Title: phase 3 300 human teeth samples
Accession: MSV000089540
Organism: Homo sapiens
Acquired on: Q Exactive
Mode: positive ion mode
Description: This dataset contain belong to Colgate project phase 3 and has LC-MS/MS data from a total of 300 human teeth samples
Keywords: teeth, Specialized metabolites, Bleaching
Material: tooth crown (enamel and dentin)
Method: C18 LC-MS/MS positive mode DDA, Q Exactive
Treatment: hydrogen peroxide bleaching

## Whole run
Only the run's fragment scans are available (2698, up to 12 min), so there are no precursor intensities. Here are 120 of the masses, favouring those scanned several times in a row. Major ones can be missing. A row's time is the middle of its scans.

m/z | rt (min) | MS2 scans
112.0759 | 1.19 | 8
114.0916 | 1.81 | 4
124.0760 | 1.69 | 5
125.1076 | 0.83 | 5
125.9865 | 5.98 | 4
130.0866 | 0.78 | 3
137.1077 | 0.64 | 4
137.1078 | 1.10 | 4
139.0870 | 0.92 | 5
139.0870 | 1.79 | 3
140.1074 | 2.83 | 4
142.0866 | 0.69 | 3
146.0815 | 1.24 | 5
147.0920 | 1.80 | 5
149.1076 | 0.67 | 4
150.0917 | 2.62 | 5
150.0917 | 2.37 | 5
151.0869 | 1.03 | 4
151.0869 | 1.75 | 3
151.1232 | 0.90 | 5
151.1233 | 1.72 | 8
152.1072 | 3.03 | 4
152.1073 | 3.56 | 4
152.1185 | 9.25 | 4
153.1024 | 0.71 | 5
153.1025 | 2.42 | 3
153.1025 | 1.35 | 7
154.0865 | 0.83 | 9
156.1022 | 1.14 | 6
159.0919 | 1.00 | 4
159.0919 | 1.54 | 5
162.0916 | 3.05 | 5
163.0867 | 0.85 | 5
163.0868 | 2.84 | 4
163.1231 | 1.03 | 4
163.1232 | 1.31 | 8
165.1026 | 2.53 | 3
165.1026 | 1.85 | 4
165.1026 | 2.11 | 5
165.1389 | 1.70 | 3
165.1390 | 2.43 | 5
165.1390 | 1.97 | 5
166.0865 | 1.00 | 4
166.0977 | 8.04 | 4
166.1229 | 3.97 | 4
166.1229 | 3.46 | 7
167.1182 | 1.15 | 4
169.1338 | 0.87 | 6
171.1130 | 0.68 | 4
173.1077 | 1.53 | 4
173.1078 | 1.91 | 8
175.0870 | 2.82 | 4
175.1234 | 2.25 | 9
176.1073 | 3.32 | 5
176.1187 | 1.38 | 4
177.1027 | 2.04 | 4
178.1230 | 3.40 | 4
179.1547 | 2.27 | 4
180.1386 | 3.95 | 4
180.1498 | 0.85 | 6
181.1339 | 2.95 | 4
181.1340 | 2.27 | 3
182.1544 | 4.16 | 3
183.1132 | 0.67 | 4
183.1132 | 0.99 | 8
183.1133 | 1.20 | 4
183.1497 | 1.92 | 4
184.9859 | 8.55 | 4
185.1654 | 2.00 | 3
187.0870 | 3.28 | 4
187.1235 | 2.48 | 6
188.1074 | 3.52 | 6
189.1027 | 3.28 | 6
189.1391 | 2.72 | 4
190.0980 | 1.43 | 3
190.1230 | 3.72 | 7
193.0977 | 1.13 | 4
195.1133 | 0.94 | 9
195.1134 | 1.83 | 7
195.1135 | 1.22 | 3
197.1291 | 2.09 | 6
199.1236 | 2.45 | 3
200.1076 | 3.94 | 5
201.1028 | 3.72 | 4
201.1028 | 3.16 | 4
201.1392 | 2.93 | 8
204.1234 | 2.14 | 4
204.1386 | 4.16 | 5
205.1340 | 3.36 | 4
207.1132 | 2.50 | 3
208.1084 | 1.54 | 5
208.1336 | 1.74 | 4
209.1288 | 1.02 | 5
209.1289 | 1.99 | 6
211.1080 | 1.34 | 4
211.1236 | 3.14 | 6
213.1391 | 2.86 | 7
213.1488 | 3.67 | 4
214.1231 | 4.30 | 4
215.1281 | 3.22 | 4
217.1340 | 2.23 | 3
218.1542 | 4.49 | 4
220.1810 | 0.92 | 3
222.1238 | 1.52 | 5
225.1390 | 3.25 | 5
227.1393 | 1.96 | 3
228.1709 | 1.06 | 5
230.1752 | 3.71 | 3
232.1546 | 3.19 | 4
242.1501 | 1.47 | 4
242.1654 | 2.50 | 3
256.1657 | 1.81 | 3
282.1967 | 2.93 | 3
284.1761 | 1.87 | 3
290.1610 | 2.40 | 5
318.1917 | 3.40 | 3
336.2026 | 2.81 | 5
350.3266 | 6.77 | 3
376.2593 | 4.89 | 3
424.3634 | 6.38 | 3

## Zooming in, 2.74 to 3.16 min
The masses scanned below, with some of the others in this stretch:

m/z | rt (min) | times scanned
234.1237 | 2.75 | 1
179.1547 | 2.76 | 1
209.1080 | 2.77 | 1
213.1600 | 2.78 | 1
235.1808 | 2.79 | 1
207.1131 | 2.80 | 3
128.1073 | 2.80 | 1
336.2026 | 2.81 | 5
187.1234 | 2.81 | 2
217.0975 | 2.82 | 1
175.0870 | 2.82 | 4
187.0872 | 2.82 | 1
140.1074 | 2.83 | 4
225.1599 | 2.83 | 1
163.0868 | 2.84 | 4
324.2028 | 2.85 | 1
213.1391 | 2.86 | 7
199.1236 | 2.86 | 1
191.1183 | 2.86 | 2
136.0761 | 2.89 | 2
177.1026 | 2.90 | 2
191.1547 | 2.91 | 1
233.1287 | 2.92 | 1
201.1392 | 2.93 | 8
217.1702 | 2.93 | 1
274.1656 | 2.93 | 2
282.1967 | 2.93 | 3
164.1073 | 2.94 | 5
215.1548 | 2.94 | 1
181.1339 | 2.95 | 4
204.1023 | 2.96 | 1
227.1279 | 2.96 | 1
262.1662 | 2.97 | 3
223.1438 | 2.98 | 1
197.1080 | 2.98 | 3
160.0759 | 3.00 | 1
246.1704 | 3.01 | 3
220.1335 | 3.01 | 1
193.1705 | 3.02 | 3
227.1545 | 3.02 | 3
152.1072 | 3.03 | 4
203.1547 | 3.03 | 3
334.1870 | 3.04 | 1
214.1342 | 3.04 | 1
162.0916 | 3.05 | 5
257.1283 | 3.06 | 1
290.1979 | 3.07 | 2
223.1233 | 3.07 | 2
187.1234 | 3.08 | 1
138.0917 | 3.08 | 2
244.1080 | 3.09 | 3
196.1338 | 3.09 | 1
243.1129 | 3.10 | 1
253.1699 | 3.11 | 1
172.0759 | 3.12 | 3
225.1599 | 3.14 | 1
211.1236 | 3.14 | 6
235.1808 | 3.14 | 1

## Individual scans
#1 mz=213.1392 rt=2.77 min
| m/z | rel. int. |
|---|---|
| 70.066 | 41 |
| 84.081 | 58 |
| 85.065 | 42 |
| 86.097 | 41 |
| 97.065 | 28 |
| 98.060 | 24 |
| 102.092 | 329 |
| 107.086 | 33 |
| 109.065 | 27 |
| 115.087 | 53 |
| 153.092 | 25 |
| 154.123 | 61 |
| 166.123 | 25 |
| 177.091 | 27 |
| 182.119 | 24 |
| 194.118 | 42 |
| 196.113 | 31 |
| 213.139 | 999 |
Composition C14H17N2+; not identified further. A better scan would help confirm this.

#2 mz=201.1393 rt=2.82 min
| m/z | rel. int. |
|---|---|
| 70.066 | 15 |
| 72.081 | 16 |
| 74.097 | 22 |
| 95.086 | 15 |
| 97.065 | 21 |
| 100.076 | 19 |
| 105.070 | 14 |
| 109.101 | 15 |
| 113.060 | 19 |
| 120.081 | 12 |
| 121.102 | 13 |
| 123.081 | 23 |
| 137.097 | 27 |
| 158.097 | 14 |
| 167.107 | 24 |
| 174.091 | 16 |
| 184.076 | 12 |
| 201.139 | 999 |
Small ions: 158.097 C11H12N+, 121.102 C9H13+, 120.081 C8H10N+, 109.101 C8H13+, 105.070 C8H9+, 95.086 C7H11+, 70.066 C4H8N+. Commonly read as 120.081 (phenylalanine immonium), 70.066 (proline immonium), though other structures fit. No formula scored well. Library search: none.

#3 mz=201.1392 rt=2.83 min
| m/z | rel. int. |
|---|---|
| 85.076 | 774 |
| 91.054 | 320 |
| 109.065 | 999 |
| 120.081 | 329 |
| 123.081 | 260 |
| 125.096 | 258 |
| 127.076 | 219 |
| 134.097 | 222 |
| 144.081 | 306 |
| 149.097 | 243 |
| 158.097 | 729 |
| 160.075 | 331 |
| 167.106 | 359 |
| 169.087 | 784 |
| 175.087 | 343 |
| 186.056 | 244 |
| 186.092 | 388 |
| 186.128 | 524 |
Composition C13H17N2+; not identified further. A better scan would help confirm this. Much of the strong signal is not assigned to this ion.

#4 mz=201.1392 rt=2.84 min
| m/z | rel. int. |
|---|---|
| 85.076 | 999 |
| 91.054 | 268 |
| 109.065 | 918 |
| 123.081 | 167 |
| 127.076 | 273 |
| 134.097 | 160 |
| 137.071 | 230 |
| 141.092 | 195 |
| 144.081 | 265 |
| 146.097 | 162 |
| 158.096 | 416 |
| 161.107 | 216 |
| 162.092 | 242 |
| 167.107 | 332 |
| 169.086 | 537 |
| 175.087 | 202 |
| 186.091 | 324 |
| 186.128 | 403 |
Composition C13H17N2+; not identified further. A better scan would help confirm this. Much of the strong signal is not assigned to this ion.

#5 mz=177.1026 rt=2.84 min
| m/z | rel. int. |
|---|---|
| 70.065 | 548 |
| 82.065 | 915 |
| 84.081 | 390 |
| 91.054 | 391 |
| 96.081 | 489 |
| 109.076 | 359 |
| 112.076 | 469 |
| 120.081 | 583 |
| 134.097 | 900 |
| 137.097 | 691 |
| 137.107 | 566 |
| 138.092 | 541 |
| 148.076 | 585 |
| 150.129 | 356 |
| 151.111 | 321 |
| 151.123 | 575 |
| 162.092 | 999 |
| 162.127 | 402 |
Best ion formula, uncertain: C10H13N2O+. (p = 0.67).
Candidates for C10H14N2O2 [M+H-H2O]+, with the chance of each: O=C1C2CCCN2C(=O)C2CCCN12, p=0.14; none of these, p=0.86
Fragment ions: m/z 70.065 C4H8N+; m/z 82.065 C5H8N+; m/z 84.081 C5H10N+; m/z 91.054 C7H7+; m/z 96.081 C6H10N+; m/z 109.076 C6H9N2+; m/z 112.076 C6H10NO+; m/z 120.081 C8H10N+; m/z 134.097 C9H12N+; m/z 137.097 C9H13O+; m/z 138.092 C8H12NO+; m/z 148.076 C9H10NO+

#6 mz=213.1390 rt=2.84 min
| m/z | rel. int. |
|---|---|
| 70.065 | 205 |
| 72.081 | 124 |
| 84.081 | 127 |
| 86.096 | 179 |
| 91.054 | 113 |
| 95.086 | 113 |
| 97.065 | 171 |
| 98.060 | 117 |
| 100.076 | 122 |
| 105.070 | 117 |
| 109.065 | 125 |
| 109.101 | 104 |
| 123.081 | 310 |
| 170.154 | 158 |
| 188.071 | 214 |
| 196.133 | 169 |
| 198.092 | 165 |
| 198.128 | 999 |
Composition C14H17N2+; not identified further. A better scan would help confirm this.

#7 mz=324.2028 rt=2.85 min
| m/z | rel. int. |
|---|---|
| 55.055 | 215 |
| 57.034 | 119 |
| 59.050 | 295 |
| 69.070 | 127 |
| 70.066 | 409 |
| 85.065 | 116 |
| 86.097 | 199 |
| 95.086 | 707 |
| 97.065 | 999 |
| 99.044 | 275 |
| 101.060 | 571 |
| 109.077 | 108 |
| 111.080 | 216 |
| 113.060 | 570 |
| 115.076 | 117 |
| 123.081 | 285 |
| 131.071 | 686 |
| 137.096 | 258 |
Composition C14H30NO7+; not identified further. (p = 0.98).
Fragment ions: m/z 55.055 C4H7+; m/z 57.034 C3H5O+; m/z 59.050 C3H7O+; m/z 69.070 C5H9+; m/z 85.065 C5H9O+; m/z 95.086 C7H11+; m/z 97.065 C6H9O+; m/z 99.044 C5H7O2+; m/z 101.060 C5H9O2+; m/z 111.080 C7H11O+; m/z 113.060 C6H9O2+; m/z 115.076 C6H11O2+; m/z 123.081 C8H11O+; m/z 131.071 C6H11O3+; m/z 137.096 C9H13O+

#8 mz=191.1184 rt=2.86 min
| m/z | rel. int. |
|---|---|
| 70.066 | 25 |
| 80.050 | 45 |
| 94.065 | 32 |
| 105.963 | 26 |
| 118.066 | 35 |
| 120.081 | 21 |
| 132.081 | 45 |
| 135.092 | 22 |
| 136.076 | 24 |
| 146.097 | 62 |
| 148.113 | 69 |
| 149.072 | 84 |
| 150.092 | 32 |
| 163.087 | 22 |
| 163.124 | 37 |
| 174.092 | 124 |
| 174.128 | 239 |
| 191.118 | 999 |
Best ion formula, uncertain: C11H15N2O+. (p = 0.89).
Fragment ions: m/z 70.066 C4H8N+; m/z 80.050 C5H6N+; m/z 94.065 C6H8N+; m/z 118.066 C8H8N+; m/z 120.081 C8H10N+; m/z 132.081 C9H10N+; m/z 135.092 C8H11N2+; m/z 136.076 C8H10NO+; m/z 146.097 C10H12N+; m/z 148.113 C10H14N+; m/z 149.072 C8H9N2O+; m/z 150.092 C9H12NO+; m/z 163.087 C9H11N2O+; m/z 163.124 C10H15N2+; m/z 174.092 C11H12NO+; m/z 191.118 precursor

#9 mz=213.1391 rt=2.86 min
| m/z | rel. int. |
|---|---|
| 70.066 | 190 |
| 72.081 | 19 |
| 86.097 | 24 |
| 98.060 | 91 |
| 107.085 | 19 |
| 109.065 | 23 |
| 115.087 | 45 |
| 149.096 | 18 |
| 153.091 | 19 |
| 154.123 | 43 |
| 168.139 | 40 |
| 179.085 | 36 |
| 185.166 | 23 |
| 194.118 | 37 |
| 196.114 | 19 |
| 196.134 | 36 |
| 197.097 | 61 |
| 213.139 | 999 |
Composition C14H17N2+; not identified further. A better scan would help confirm this.

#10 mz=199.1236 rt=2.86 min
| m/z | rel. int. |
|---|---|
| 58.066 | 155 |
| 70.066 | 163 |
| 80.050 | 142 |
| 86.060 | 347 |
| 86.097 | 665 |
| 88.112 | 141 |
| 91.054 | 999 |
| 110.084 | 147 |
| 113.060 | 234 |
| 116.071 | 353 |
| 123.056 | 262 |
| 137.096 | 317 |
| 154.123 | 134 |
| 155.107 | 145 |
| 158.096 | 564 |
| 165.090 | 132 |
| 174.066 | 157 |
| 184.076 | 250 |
Ranked ion formulas (unconfirmed): C13H15N2+ 0.55. Top candidate: [M+H]+ of C13H14N2. Under C13H15N2+: fragment formulas: 158.096 C11H12N+, 91.054 C7H7+, 80.050 C5H6N+, 70.066 C4H8N+, 58.066 C3H8N+. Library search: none.

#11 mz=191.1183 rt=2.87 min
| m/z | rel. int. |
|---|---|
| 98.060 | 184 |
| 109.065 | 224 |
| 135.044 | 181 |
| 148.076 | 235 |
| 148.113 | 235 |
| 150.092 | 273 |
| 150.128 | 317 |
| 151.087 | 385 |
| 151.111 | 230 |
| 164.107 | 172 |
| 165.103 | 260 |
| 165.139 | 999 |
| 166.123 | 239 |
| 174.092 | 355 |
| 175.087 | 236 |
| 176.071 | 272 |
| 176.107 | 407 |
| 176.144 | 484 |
Best ion formula, uncertain: C11H15N2O+. (p = 0.88).
Fragment ions: m/z 98.060 C5H8NO+; m/z 109.065 C7H9O+; m/z 148.076 C9H10NO+; m/z 148.113 C10H14N+; m/z 150.092 C9H12NO+; m/z 151.087 C8H11N2O+; m/z 151.111 C10H15O+; m/z 164.107 C10H14NO+; m/z 165.103 C9H13N2O+; m/z 174.092 C11H12NO+; m/z 175.087 C10H11N2O+

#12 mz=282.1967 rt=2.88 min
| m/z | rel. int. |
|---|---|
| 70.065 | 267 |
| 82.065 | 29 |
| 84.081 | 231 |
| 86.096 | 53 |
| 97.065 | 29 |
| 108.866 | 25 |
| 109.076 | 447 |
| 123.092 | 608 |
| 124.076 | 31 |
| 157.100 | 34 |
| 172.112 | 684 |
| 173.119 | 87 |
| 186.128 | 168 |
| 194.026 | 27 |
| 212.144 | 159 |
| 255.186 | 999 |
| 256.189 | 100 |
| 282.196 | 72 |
Composition C18H24N3+; not identified further. (p = 0.96).
Fragment ions: m/z 70.065 C4H8N+; m/z 84.081 C5H10N+; m/z 86.096 C5H12N+; m/z 109.076 C6H9N2+; m/z 123.092 C7H11N2+; m/z 172.112 C12H14N+; m/z 186.128 C13H16N+; m/z 212.144 C15H18N+; m/z 255.186 C17H23N2+; m/z 282.196 precursor

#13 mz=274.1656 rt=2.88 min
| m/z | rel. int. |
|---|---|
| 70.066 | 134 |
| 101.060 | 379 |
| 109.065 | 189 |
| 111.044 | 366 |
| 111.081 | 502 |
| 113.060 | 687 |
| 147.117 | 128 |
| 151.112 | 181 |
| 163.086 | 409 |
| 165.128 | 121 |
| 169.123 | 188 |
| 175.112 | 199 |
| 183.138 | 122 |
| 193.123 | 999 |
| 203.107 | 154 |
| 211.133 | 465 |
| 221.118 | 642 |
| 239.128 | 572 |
Likely formula C13H20O5 ([M+NH4]+, ion C13H24NO5+). (p = 0.96).
Candidates for C13H20O5 [M+NH4]+, with the chance of each: CC1CC(C)(C2OC(=O)C(C)C(O)C2C)OC1=O, p=0.37; CC(=O)C1(C)CC2(O)CC(C)(C(C)=O)OC2(C)O1, p=0.08; none of these, p=0.55
Fragment ions: m/z 101.060 C5H9O2+; m/z 109.065 C7H9O+; m/z 111.044 C6H7O2+; m/z 111.081 C7H11O+; m/z 113.060 C6H9O2+; m/z 147.117 C11H15+; m/z 151.112 C10H15O+; m/z 165.128 C11H17O+; m/z 169.123 C10H17O2+; m/z 175.112 C12H15O+; m/z 183.138 C11H19O2+; m/z 193.123 C12H17O2+; m/z 203.107 C13H15O2+; m/z 211.133 C12H19O3+; m/z 221.118 C13H17O3+; m/z 239.128 C13H19O4+

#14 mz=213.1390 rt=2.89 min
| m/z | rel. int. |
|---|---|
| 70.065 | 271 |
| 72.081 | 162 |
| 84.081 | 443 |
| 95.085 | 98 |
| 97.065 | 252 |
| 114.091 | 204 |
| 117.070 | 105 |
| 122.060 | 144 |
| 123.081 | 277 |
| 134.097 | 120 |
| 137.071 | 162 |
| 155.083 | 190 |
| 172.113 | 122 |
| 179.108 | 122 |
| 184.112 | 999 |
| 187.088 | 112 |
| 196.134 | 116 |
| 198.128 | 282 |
[M+H]+ of C14H16N2; best candidate, uncertain: 1,2-diphenylethane-1,2-diamine, NC(c1ccccc1)C(N)c1ccccc1. A better scan would help confirm this. (p = 0.68).
Candidates for C14H16N2 [M+H]+, with the chance of each: 1,2-diphenylethane-1,2-diamine, NC(c1ccccc1)C(N)c1ccccc1, p=0.68; none of these, p=0.32
Fragment ions: m/z 70.065 C4H8N+; m/z 72.081 C4H10N+; m/z 84.081 C5H10N+; m/z 95.085 C7H11+; m/z 117.070 C9H9+; m/z 134.097 C9H12N+; m/z 172.113 C12H14N+; m/z 184.112 C13H14N+

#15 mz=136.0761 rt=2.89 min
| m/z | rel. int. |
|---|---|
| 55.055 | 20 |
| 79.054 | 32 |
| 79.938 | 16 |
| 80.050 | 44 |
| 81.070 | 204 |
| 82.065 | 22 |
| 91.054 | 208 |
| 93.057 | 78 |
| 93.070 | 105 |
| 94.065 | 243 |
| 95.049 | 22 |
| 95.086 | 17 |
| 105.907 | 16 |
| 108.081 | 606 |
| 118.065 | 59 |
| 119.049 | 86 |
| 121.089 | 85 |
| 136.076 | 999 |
Composition C8H10NO+; not identified further. (p = 1.00).
Fragment ions: m/z 79.054 C6H7+; m/z 80.050 C5H6N+; m/z 81.070 C6H9+; m/z 91.054 C7H7+; m/z 93.057 C6H7N+•; m/z 93.070 C7H9+; m/z 94.065 C6H8N+; m/z 108.081 C7H10N+; m/z 118.065 C8H8N+; m/z 119.049 C8H7O+; m/z 136.076 precursor

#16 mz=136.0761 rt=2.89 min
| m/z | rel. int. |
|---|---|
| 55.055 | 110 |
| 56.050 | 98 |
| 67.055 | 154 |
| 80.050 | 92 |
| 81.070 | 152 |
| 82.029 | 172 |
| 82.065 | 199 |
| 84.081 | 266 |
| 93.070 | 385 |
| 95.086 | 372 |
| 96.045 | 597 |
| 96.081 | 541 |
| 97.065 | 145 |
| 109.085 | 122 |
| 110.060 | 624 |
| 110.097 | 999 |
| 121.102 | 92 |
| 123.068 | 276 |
Best ion formula, uncertain: C8H10NO+. (p = 0.55).
Fragment ions: m/z 55.055 C4H7+; m/z 56.050 C3H6N+; m/z 67.055 C5H7+; m/z 80.050 C5H6N+; m/z 81.070 C6H9+; m/z 82.029 C4H4NO+; m/z 82.065 C5H8N+; m/z 93.070 C7H9+; m/z 96.045 C5H6NO+; m/z 97.065 C6H9O+; m/z 110.060 C6H8NO+; m/z 123.068 C7H9NO+•

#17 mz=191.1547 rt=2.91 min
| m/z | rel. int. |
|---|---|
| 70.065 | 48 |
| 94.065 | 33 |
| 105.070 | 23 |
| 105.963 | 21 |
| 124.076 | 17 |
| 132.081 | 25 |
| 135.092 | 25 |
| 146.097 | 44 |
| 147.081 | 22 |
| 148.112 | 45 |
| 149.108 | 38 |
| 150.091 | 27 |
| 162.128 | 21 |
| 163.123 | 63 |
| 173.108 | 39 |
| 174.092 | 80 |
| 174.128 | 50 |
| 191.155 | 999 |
Composition C12H19N2+; not identified further. (p = 0.97).
Fragment ions: m/z 70.065 C4H8N+; m/z 94.065 C6H8N+; m/z 105.070 C8H9+; m/z 132.081 C9H10N+; m/z 135.092 C8H11N2+; m/z 146.097 C10H12N+; m/z 148.112 C10H14N+; m/z 149.108 C9H13N2+; m/z 162.128 C11H16N+; m/z 163.123 C10H15N2+; m/z 174.128 C12H16N+; m/z 191.155 precursor

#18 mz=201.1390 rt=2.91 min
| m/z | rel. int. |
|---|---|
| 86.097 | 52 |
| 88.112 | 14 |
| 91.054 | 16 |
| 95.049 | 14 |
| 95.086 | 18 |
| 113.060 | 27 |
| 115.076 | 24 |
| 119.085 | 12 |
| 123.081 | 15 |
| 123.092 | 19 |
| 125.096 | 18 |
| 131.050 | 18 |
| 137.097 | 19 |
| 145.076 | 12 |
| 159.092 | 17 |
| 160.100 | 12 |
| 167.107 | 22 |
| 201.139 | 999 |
Composition C13H17N2+; not identified further. A better scan would help confirm this.

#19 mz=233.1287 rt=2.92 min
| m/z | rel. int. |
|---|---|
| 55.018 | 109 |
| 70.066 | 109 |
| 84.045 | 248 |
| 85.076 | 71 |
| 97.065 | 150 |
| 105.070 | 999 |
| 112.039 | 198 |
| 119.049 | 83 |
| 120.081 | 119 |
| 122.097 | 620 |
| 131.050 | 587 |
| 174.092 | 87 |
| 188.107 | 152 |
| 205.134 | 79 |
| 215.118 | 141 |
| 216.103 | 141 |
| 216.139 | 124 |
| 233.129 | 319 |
Likely formula C13H16N2O2 ([M+H]+, ion C13H17N2O2+). (p = 0.87).
Candidates for C13H16N2O2 [M+H]+, with the chance of each: N-[2-oxo-2-(2-phenylethylamino)ethyl]prop-2-enamide, C=CC(=O)NCC(=O)NCCc1ccccc1, p=0.10; none of these, p=0.90
Fragment ions: m/z 55.018 C3H3O+; m/z 70.066 C4H8N+; m/z 84.045 C4H6NO+; m/z 85.076 C4H9N2+; m/z 97.065 C6H9O+; m/z 105.070 C8H9+; m/z 112.039 C5H6NO2+; m/z 119.049 C8H7O+; m/z 120.081 C8H10N+; m/z 122.097 C8H12N+; m/z 131.050 C9H7O+; m/z 174.092 C11H12NO+; m/z 188.107 C12H14NO+; m/z 205.134 C12H17N2O+; m/z 215.118 C13H15N2O+; m/z 216.103 C13H14NO2+; m/z 233.129 precursor

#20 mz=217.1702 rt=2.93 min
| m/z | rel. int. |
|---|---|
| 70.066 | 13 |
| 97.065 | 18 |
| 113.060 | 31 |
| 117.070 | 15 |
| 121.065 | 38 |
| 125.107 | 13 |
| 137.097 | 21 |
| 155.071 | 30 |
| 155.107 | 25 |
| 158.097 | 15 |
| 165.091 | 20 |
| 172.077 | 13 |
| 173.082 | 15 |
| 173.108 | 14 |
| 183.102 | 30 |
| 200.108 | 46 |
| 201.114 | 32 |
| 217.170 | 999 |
Best ion formula, uncertain: C14H21N2+. This ion alone may not settle the call.

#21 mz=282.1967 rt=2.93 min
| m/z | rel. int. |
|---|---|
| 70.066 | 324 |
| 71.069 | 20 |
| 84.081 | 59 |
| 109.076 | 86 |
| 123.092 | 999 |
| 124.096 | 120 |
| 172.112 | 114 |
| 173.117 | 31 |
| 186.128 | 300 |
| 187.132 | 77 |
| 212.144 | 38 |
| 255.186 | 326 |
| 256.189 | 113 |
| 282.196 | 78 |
Composition C18H24N3+; not identified further. (p = 0.96).
Fragment ions: m/z 70.066 C4H8N+; m/z 84.081 C5H10N+; m/z 109.076 C6H9N2+; m/z 123.092 C7H11N2+; m/z 172.112 C12H14N+; m/z 186.128 C13H16N+; m/z 255.186 C17H23N2+; m/z 282.196 precursor

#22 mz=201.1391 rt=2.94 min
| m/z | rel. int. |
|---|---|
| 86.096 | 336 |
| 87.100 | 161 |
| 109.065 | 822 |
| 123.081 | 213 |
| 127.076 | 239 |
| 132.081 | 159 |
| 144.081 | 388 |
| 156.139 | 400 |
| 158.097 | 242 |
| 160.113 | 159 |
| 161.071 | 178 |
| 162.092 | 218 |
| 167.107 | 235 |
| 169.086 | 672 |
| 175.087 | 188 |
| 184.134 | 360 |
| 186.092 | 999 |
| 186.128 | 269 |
Best ion formula, uncertain: C13H17N2+. A better scan would help confirm this. Much of the strong signal is not assigned to this ion.

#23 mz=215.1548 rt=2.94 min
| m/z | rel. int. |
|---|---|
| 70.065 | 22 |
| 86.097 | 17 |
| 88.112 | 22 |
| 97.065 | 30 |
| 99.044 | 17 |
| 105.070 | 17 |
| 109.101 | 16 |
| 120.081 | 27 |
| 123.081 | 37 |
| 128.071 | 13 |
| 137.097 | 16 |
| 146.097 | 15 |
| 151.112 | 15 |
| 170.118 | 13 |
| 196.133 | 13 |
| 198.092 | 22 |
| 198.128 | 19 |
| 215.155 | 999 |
Best ion formula, uncertain: C14H19N2+. A better scan would help confirm this.

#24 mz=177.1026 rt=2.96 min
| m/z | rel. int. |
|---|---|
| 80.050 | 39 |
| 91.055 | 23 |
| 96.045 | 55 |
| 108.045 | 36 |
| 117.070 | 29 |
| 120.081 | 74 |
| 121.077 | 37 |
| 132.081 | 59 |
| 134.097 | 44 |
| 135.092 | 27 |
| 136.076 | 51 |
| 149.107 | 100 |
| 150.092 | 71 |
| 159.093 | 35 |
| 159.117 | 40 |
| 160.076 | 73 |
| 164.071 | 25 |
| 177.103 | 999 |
Composition C10H13N2O+; not identified further. (p = 1.00).
Fragment ions: m/z 80.050 C5H6N+; m/z 91.055 C7H7+; m/z 96.045 C5H6NO+; m/z 108.045 C6H6NO+; m/z 117.070 C9H9+; m/z 120.081 C8H10N+; m/z 121.077 C7H9N2+; m/z 132.081 C9H10N+; m/z 134.097 C9H12N+; m/z 135.092 C8H11N2+; m/z 136.076 C8H10NO+; m/z 149.107 C9H13N2+; m/z 150.092 C9H12NO+; m/z 159.093 C10H11N2+; m/z 160.076 C10H10NO+; m/z 177.103 precursor

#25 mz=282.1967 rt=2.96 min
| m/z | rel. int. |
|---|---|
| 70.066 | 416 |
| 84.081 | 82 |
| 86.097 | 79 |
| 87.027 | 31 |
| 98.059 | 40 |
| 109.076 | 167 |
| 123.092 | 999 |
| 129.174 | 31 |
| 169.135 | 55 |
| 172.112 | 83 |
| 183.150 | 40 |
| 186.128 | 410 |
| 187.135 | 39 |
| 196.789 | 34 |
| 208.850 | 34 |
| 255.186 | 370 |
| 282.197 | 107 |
Composition C18H24N3+; not identified further. (p = 0.96).
Fragment ions: m/z 70.066 C4H8N+; m/z 84.081 C5H10N+; m/z 86.097 C5H12N+; m/z 109.076 C6H9N2+; m/z 123.092 C7H11N2+; m/z 172.112 C12H14N+; m/z 186.128 C13H16N+; m/z 255.186 C17H23N2+; m/z 282.197 precursor

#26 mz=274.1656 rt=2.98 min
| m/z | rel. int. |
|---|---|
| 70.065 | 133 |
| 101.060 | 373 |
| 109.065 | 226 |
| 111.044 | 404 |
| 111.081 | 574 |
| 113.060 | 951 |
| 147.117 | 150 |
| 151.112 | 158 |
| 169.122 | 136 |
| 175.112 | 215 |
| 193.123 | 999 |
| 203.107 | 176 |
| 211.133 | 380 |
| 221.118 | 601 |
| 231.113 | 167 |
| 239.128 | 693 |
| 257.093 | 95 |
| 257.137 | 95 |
Likely formula C13H20O5 ([M+NH4]+, ion C13H24NO5+). (p = 0.98).
Candidates for C13H20O5 [M+NH4]+, with the chance of each: CC1CC(C)(C2OC(=O)C(C)C(O)C2C)OC1=O, p=0.37; CC(=O)C1(C)CC2(O)CC(C)(C(C)=O)OC2(C)O1, p=0.08; none of these, p=0.55
Fragment ions: m/z 101.060 C5H9O2+; m/z 109.065 C7H9O+; m/z 111.044 C6H7O2+; m/z 111.081 C7H11O+; m/z 113.060 C6H9O2+; m/z 147.117 C11H15+; m/z 151.112 C10H15O+; m/z 169.122 C10H17O2+; m/z 175.112 C12H15O+; m/z 193.123 C12H17O2+; m/z 203.107 C13H15O2+; m/z 211.133 C12H19O3+; m/z 221.118 C13H17O3+; m/z 239.128 C13H19O4+

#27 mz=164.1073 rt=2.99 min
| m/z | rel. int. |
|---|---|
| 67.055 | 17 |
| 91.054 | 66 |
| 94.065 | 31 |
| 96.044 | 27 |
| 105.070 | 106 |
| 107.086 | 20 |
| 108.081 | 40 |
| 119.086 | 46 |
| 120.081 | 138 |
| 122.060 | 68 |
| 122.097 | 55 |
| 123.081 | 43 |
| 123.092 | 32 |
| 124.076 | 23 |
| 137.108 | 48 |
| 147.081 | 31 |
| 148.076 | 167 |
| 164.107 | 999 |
Composition C10H14NO+; not identified further. (p = 1.00).
Fragment ions: m/z 67.055 C5H7+; m/z 91.054 C7H7+; m/z 94.065 C6H8N+; m/z 96.044 C5H6NO+; m/z 105.070 C8H9+; m/z 107.086 C8H11+; m/z 108.081 C7H10N+; m/z 119.086 C9H11+; m/z 120.081 C8H10N+; m/z 122.060 C7H8NO+; m/z 122.097 C8H12N+; m/z 123.081 C8H11O+; m/z 124.076 C7H10NO+; m/z 147.081 C10H11O+; m/z 148.076 C9H10NO+; m/z 164.107 precursor

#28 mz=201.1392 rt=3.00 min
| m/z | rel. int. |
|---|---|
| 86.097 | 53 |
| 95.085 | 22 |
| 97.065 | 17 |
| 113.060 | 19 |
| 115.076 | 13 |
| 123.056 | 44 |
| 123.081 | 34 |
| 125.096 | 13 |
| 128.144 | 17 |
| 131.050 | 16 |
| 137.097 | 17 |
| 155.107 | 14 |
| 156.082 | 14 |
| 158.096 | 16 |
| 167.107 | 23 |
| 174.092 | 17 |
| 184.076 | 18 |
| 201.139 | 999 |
Mass differences fit C2H7N to 156.082. Small ions: 158.096 C11H12N+, 95.085 C7H11+. No formula scored well. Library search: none.

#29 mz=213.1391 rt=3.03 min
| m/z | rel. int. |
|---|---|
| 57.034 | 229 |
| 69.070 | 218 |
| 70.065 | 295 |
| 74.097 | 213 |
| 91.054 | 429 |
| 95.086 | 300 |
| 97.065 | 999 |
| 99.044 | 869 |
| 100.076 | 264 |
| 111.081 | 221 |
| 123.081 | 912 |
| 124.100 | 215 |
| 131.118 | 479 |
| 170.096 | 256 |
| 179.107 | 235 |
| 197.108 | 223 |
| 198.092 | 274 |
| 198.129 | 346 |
Small ions: 170.096 C12H12N+, 95.086 C7H11+, 91.054 C7H7+, 74.097 C4H12N+, 69.070 C5H9+. Commonly read as 91.054 (benzyl or tropylium), though other structures fit. No formula scored well. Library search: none.

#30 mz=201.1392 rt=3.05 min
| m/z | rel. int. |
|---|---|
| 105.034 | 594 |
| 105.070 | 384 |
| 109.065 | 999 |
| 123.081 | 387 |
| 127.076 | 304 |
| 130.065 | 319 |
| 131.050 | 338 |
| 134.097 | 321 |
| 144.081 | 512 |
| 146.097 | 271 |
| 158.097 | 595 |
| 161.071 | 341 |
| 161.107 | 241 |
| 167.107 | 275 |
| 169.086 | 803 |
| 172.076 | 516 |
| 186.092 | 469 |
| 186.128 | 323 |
Best ion formula, uncertain: C13H17N2+. A better scan would help confirm this. Much of the strong signal is not assigned to this ion.

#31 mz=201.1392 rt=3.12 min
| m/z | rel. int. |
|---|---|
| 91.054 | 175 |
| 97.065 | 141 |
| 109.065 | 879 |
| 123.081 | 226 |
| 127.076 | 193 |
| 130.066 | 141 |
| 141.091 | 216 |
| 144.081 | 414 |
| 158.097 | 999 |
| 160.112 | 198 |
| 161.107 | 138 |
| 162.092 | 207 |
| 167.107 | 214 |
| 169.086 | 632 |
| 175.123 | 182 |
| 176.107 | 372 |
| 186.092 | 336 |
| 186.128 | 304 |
Best ion formula, uncertain: C13H17N2+. A better scan would help confirm this. Much of the strong signal is not assigned to this ion.

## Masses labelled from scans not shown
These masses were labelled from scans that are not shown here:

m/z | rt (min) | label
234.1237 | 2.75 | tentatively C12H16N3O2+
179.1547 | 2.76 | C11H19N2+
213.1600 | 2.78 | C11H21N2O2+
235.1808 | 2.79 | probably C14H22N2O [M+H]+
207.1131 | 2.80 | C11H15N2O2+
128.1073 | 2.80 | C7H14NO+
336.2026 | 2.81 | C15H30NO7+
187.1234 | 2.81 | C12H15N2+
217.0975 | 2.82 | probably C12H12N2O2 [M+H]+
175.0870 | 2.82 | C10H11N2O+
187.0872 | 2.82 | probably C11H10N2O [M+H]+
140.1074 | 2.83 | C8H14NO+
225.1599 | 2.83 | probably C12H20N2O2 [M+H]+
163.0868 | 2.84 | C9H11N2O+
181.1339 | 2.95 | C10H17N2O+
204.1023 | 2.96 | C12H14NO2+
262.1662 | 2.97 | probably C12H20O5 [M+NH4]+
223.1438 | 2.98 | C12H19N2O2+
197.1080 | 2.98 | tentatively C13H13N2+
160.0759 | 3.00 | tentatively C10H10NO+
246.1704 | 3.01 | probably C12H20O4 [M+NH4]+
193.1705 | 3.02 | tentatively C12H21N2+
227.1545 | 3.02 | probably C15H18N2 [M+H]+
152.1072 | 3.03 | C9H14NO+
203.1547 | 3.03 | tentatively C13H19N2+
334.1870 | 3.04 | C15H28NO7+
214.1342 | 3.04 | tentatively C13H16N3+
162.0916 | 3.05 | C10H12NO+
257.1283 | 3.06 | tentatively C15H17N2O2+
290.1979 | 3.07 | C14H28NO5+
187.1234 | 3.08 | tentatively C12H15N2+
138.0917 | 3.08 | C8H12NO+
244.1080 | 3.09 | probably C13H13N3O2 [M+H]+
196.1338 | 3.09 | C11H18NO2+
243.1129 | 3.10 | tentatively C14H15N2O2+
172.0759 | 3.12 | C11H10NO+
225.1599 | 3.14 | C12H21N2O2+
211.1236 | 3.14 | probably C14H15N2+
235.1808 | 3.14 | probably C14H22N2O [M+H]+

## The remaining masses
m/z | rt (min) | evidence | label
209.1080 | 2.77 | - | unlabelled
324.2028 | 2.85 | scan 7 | C14H30NO7+
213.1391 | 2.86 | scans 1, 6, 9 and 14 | tentatively 1,2-diphenylethane-1,2-diamine, C14H16N2 [M+H]+
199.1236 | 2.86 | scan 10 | unlabelled
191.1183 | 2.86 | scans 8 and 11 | tentatively C11H15N2O+
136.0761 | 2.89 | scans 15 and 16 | C8H10NO+
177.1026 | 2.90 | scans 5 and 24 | tentatively C10H13N2O+
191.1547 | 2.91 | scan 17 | C12H19N2+
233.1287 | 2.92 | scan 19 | probably C13H16N2O2 [M+H]+
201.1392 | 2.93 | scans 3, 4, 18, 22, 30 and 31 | probably C13H17N2+ (the spectrum may be mixed)
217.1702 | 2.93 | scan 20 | tentatively C14H21N2+
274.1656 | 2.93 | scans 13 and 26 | probably C13H20O5 [M+NH4]+
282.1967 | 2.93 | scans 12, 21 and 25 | C18H24N3+
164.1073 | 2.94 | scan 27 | C10H14NO+
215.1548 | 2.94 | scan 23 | tentatively C14H19N2+
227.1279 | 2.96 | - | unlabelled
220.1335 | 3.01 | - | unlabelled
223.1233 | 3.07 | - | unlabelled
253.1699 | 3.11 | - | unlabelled